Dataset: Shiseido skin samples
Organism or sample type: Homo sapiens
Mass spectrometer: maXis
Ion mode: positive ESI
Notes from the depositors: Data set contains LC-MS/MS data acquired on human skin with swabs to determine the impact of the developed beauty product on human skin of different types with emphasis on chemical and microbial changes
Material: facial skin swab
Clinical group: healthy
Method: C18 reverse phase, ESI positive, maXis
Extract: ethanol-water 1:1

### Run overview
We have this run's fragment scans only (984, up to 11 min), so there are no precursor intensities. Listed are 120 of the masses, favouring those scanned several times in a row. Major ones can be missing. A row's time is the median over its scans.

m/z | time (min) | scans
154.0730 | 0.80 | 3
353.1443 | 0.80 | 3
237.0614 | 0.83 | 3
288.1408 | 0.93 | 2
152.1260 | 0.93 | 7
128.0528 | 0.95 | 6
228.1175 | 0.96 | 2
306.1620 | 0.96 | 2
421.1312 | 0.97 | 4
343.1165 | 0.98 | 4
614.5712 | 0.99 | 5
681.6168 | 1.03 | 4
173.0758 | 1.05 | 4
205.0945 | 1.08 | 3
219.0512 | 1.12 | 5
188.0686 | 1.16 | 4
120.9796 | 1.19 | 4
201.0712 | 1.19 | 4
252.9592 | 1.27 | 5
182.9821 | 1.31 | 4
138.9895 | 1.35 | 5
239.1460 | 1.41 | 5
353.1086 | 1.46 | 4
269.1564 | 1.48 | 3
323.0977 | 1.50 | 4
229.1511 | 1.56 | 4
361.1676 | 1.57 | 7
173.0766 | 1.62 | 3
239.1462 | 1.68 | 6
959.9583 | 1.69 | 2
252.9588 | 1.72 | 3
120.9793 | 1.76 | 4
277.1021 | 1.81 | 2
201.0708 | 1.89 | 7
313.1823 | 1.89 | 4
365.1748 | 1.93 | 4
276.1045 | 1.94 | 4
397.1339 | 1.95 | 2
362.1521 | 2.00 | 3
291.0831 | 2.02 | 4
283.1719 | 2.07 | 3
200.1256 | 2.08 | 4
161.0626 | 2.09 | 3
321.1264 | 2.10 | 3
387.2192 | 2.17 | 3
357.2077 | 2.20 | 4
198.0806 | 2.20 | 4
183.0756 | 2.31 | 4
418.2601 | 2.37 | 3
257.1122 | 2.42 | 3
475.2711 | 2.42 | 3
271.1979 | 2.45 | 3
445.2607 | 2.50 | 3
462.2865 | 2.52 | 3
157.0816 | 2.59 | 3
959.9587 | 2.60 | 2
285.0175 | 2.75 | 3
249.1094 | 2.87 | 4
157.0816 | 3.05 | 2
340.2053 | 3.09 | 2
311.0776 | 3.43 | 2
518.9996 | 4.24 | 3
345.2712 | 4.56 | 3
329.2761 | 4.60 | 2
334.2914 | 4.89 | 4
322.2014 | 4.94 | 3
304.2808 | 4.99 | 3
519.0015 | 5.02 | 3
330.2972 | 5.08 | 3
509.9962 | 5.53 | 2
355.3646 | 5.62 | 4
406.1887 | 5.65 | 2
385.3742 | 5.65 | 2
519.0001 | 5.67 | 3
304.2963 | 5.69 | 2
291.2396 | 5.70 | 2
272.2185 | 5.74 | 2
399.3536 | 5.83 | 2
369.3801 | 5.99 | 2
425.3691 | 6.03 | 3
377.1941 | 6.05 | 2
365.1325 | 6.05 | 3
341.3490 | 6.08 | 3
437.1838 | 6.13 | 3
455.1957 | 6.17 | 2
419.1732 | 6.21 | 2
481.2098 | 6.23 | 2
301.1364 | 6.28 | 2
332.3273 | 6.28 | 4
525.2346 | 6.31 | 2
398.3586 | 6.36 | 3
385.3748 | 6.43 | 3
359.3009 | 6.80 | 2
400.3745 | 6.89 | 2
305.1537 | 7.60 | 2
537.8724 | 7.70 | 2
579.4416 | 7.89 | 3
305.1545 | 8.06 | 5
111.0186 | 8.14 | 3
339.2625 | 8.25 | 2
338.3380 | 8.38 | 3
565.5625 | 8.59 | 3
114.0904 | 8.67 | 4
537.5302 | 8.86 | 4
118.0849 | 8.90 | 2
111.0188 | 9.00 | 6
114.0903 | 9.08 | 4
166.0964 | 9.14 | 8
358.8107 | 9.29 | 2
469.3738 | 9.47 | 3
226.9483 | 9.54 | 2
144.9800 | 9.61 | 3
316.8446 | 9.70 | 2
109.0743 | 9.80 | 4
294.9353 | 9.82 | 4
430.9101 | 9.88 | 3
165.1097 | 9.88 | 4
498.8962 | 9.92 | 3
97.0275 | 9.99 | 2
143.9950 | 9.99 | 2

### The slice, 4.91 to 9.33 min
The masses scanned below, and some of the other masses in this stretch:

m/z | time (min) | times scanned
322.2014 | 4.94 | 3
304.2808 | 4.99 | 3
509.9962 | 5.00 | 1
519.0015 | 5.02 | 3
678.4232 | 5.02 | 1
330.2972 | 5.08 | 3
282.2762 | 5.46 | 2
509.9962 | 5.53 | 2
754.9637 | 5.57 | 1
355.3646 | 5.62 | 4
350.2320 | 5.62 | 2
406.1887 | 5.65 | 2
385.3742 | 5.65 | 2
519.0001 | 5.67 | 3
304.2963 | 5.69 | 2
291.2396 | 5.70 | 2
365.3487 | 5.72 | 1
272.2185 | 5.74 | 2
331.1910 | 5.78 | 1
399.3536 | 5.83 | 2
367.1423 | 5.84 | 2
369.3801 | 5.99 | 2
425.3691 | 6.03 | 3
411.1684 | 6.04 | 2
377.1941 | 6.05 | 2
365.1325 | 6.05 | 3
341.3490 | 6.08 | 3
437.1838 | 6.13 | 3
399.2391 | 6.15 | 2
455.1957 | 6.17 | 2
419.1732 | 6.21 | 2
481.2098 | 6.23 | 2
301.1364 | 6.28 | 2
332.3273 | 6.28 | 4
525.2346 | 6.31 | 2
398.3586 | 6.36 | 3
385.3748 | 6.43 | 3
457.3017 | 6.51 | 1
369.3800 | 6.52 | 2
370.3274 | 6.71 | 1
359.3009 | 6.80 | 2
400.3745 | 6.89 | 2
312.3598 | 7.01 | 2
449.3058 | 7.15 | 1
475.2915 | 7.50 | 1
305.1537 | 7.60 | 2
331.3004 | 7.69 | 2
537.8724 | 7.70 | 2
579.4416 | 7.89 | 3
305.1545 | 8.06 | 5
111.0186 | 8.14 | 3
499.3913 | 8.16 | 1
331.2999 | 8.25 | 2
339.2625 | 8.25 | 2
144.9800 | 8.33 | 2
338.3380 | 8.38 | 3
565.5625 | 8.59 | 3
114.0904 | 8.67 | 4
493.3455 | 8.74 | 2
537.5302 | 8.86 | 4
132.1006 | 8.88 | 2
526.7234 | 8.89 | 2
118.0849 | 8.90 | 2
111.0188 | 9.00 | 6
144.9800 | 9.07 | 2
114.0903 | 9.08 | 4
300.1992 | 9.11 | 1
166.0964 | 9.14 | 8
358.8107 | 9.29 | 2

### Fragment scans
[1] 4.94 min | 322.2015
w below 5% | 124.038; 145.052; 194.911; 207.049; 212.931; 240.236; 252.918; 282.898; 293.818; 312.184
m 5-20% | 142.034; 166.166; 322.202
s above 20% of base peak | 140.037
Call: Ion C15H32NO4S+, likely [M+H]+ of C15H31NO4S; structure open. A better scan would help confirm this.
Possible structures for C15H31NO4S [M+H]+ (probability): 2-[dodecanoyl(methyl)amino]ethanesulfonic acid, CCCCCCCCCCCC(=O)N(C)CCS(=O)(=O)O 46%; none of these 54%
Peak assignments: 124.038 C6H6NO2+; 140.037 C3H10NO3S+; 322.202 C15H32NO4S+ precursor

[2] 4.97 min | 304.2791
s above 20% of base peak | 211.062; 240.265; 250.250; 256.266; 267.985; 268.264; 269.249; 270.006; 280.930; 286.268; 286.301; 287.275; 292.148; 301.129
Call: Mass differences fit H2O to 286.268, CH2O2 + H2O to 240.265. No confident formula. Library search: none.

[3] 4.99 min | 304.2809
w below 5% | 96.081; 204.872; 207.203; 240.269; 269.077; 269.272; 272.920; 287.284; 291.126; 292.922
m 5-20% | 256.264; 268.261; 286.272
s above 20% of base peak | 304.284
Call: Tentative composition C17H38NO3+. A better scan would help confirm this.
Peak assignments: 96.081 C6H10N+; 240.269 C16H34N+; 256.264 C16H34NO+; 268.261 C17H34NO+; 286.272 C17H36NO2+; 304.284 C17H38NO3+ precursor

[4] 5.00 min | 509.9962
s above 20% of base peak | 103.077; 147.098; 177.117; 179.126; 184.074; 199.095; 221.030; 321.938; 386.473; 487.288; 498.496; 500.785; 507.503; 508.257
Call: Small ions: 103.077 C5H11O2+. No confident formula. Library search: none.

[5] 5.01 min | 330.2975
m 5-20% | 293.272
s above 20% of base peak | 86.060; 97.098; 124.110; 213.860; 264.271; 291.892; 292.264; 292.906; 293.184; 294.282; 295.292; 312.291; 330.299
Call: Tentative composition C19H40NO3+. A better scan would help confirm this.

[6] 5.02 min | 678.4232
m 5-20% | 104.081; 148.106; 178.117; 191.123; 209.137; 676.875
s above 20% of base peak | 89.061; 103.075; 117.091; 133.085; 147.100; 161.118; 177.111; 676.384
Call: Small ions: 148.106 C5H14N3O2+, 89.061 C4H9O2+. No confident formula. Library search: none.

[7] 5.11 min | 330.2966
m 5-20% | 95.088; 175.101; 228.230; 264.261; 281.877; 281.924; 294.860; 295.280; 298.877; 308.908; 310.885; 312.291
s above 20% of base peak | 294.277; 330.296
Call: Tentative composition C19H40NO3+. A better scan would help confirm this.
Peak assignments: 228.230 C14H30NO+; 294.277 C19H36NO+; 312.291 C19H38NO2+

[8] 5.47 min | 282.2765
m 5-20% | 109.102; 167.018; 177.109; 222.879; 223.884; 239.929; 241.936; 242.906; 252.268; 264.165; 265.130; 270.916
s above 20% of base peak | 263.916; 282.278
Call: Tentative composition C18H36NO+. A better scan would help confirm this.

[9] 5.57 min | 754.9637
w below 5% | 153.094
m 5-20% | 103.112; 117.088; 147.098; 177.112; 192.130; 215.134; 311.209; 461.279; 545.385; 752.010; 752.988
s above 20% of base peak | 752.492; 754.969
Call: Small ions: 103.112 C6H15O+. No confident formula. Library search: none.

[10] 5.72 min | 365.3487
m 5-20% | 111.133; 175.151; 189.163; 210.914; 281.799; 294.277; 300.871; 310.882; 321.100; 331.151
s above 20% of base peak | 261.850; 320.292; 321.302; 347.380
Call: Mass differences fit C2H7N to 320.292. Formula candidates: C23H45N2O+, score 0.10. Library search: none.

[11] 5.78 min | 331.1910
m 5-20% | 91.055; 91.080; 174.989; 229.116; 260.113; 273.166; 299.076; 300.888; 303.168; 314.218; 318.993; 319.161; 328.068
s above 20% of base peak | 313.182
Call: Tentative composition C20H27O4+. Much of the strong signal is not assigned to this ion.

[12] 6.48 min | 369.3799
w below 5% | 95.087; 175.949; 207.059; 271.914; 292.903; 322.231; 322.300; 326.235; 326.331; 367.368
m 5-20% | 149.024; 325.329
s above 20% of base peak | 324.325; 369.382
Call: Tentative composition C23H49N2O+. A better scan would help confirm this.
Possible structures for C23H48N2O [M+H]+ (probability): Stearamidopropyl dimethylamine, CCCCCCCCCCCCCCCCCC(=O)NCCCN(C)C 35%; none of these 65%
Peak assignments: 324.325 C21H42NO+; 369.382 C23H49N2O+ precursor

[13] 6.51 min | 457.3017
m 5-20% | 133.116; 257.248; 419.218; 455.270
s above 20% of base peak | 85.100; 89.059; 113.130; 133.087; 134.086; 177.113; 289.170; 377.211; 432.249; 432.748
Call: Tentative composition C21H45O10+.

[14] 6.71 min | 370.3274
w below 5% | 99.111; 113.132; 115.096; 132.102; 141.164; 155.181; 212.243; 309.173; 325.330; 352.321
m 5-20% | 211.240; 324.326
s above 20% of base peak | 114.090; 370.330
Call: Tentatively 6-(hexadecanoylamino)hexanoic acid, CCCCCCCCCCCCCCCC(=O)NCCCCCC(=O)O or a related isomer (C22H43NO3, [M+H]+).
Possible structures for C22H43NO3 [M+H]+ (probability): 6-(hexadecanoylamino)hexanoic acid, CCCCCCCCCCCCCCCC(=O)NCCCCCC(=O)O 12%; none of these 88%
Peak assignments: 114.090 C6H12NO+; 132.102 C6H14NO2+; 141.164 C10H21+; 211.240 C15H31+; 324.326 C21H42NO+; 370.330 C22H44NO3+ precursor

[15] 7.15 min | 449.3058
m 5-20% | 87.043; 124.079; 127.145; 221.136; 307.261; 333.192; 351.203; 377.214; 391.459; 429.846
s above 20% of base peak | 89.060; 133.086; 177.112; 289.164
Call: Small ions: 89.060 C4H9O2+, 87.043 C4H7O2+. No confident formula. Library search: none.

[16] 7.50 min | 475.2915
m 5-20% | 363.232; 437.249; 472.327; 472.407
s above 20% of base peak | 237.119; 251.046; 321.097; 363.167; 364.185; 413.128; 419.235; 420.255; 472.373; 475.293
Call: Tentative composition C28H44O4P+. A better scan would help confirm this. Much of the strong signal is not assigned to this ion.

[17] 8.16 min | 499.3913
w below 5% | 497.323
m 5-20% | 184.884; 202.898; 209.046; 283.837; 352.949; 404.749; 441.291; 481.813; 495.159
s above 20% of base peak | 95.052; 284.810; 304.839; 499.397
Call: Tentative composition C27H56NaO6+. This ion alone may not settle the call. Much of the strong signal is not assigned to this ion.

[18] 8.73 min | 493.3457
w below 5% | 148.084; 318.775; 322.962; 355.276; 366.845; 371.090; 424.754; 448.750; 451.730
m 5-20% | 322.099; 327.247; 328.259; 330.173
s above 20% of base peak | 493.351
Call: Tentative composition C27H50NaO6+. A better scan would help confirm this.

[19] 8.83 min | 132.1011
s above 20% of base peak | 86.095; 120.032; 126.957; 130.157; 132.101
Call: Tentative composition C6H14NO2+.

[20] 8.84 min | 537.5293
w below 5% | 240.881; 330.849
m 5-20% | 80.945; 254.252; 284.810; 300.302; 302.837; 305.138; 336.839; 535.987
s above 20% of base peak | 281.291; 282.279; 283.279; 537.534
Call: Ion C34H69N2O2+, likely [M+H]+ of C34H68N2O2; structure open. A better scan would help confirm this.
Possible structures for C34H68N2O2 [M+H]+ (probability): N-[2-(hexadecanoylamino)ethyl]hexadecanamide, CCCCCCCCCCCCCCCC(=O)NCCNC(=O)CCCCCCCCCCCCCCC 48%; 2-hexyl-N-[2-(2-hexyldecanoylamino)ethyl]decanamide, CCCCCCCCC(CCCCCC)C(=O)NCCNC(=O)C(CCCCCC)CCCCCCCC 3%; none of these 49%
Peak assignments: 282.279 C18H36NO+; 537.534 C34H69N2O2+ precursor

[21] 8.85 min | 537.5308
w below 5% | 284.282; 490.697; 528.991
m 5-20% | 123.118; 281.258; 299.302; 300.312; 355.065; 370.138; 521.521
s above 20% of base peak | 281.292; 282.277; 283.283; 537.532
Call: Tentatively N-[2-(hexadecanoylamino)ethyl]hexadecanamide, CCCCCCCCCCCCCCCC(=O)NCCNC(=O)CCCCCCCCCCCCCCC or a related isomer (C34H68N2O2, [M+H]+). A better scan would help confirm this.
Peak assignments: 123.118 C9H15+; 281.258 C17H33N2O+; 282.277 C18H36NO+; 537.532 C34H69N2O2+ precursor

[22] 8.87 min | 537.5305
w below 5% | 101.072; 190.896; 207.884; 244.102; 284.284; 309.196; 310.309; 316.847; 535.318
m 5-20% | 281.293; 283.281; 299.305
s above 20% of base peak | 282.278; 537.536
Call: Tentatively N-[2-(hexadecanoylamino)ethyl]hexadecanamide, CCCCCCCCCCCCCCCC(=O)NCCNC(=O)CCCCCCCCCCCCCCC or a related isomer (C34H68N2O2, [M+H]+).
Peak assignments: 281.293 C18H37N2+; 282.278 C18H36NO+; 299.305 C18H39N2O+; 537.536 C34H69N2O2+ precursor

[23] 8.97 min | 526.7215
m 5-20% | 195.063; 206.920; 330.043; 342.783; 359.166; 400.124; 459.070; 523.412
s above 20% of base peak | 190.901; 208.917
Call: Reads as inorganic or metal-containing ion. A better scan would help confirm this.

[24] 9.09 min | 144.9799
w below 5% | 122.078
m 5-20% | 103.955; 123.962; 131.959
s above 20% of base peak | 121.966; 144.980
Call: Reads as inorganic or metal-containing ion.

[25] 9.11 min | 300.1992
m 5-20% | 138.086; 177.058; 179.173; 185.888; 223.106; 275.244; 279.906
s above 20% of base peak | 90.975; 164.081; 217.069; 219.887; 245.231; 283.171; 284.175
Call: Mass differences fit NH3 to 283.171. Formula candidates: C19H26NO2+, score 0.08. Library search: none.

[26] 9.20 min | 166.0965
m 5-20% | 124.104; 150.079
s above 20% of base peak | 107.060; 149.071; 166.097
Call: Tentative composition C8H12N3O+.
Possible structures for C8H11N3O [M+H]+ (probability): CC1=C(C=O)C=CN(N)C1=CN 11%; none of these 89%
Peak assignments: 107.060 C6H7N2+; 149.071 C8H9N2O+; 166.097 C8H12N3O+ precursor

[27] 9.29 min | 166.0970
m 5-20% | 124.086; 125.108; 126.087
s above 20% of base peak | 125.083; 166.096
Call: Ion C8H12N3O+, likely [M+H]+ of C8H11N3O; structure open. A better scan would help confirm this.
Possible structures for C8H11N3O [M+H]+ (probability): N-(2,5-dimethylpyrimidin-4-yl)acetamide, CC(=O)Nc1nc(C)ncc1C (in silico) 7%; CC(=O)Nc1cnc(C)nc1C (in silico) 3%; CC(=O)Nc1nc(C)cnc1C (in silico) 3%; none of these 87%
Peak assignments: 124.086 C6H10N3+; 166.096 C8H12N3O+ precursor

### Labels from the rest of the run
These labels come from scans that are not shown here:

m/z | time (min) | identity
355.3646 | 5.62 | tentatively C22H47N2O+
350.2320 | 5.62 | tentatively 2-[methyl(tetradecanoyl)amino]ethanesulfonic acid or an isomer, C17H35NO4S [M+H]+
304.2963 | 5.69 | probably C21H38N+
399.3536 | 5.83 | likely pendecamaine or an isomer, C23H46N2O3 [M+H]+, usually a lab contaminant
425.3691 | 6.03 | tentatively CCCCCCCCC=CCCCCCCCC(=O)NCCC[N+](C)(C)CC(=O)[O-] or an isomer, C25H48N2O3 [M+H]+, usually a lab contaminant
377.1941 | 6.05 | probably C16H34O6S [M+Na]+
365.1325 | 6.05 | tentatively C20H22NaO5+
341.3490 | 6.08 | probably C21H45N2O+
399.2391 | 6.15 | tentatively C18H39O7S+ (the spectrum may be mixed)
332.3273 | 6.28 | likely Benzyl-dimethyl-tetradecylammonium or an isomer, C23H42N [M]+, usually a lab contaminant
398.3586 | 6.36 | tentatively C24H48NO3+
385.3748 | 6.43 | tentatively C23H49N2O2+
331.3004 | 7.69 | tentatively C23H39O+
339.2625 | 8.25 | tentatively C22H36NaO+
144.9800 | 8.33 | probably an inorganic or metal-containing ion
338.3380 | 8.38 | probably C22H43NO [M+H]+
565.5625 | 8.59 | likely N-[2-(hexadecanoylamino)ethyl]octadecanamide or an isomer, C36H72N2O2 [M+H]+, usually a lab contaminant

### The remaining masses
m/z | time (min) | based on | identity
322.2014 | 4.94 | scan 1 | probably C15H31NO4S [M+H]+
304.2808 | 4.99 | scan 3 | tentatively C17H38NO3+
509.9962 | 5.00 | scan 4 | unknown
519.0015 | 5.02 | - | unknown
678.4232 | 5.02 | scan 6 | unknown
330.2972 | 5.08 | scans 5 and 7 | tentatively C19H40NO3+
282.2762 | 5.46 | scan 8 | tentatively C18H36NO+
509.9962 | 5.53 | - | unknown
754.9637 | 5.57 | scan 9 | unknown
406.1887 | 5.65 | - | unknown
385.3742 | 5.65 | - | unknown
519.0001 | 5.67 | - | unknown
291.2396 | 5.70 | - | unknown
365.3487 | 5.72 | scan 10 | unknown
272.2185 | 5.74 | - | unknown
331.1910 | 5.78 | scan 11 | tentatively C20H27O4+ (the spectrum may be mixed)
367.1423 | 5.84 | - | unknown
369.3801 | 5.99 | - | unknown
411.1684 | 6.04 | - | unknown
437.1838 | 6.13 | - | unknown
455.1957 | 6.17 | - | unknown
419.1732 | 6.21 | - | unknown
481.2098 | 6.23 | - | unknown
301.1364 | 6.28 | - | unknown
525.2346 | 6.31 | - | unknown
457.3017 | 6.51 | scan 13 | tentatively C21H45O10+
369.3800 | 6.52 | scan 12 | tentatively C23H49N2O+
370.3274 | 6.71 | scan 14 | tentatively 6-(hexadecanoylamino)hexanoic acid or an isomer, C22H43NO3 [M+H]+
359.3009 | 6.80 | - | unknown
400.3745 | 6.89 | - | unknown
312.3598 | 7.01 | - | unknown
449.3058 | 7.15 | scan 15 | unknown
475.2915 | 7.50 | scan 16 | tentatively C28H44O4P+ (the spectrum may be mixed)
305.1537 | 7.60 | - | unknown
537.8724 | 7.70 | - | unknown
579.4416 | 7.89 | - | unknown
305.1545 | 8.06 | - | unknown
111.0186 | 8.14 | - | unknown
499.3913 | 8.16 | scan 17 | tentatively C27H56NaO6+ (the spectrum may be mixed)
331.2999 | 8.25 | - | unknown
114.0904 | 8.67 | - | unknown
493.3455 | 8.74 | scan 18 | tentatively C27H50NaO6+
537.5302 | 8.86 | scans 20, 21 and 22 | tentatively N-[2-(hexadecanoylamino)ethyl]hexadecanamide or an isomer, C34H68N2O2 [M+H]+, usually a lab contaminant
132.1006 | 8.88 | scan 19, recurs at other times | tentatively C6H14NO2+ (perhaps background, or a peak's tail)
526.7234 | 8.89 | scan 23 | probably an inorganic or metal-containing ion
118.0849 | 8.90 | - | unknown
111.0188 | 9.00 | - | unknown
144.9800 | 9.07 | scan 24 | probably an inorganic or metal-containing ion
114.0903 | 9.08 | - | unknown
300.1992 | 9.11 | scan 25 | unknown
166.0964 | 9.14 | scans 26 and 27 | probably C8H11N3O [M+H]+
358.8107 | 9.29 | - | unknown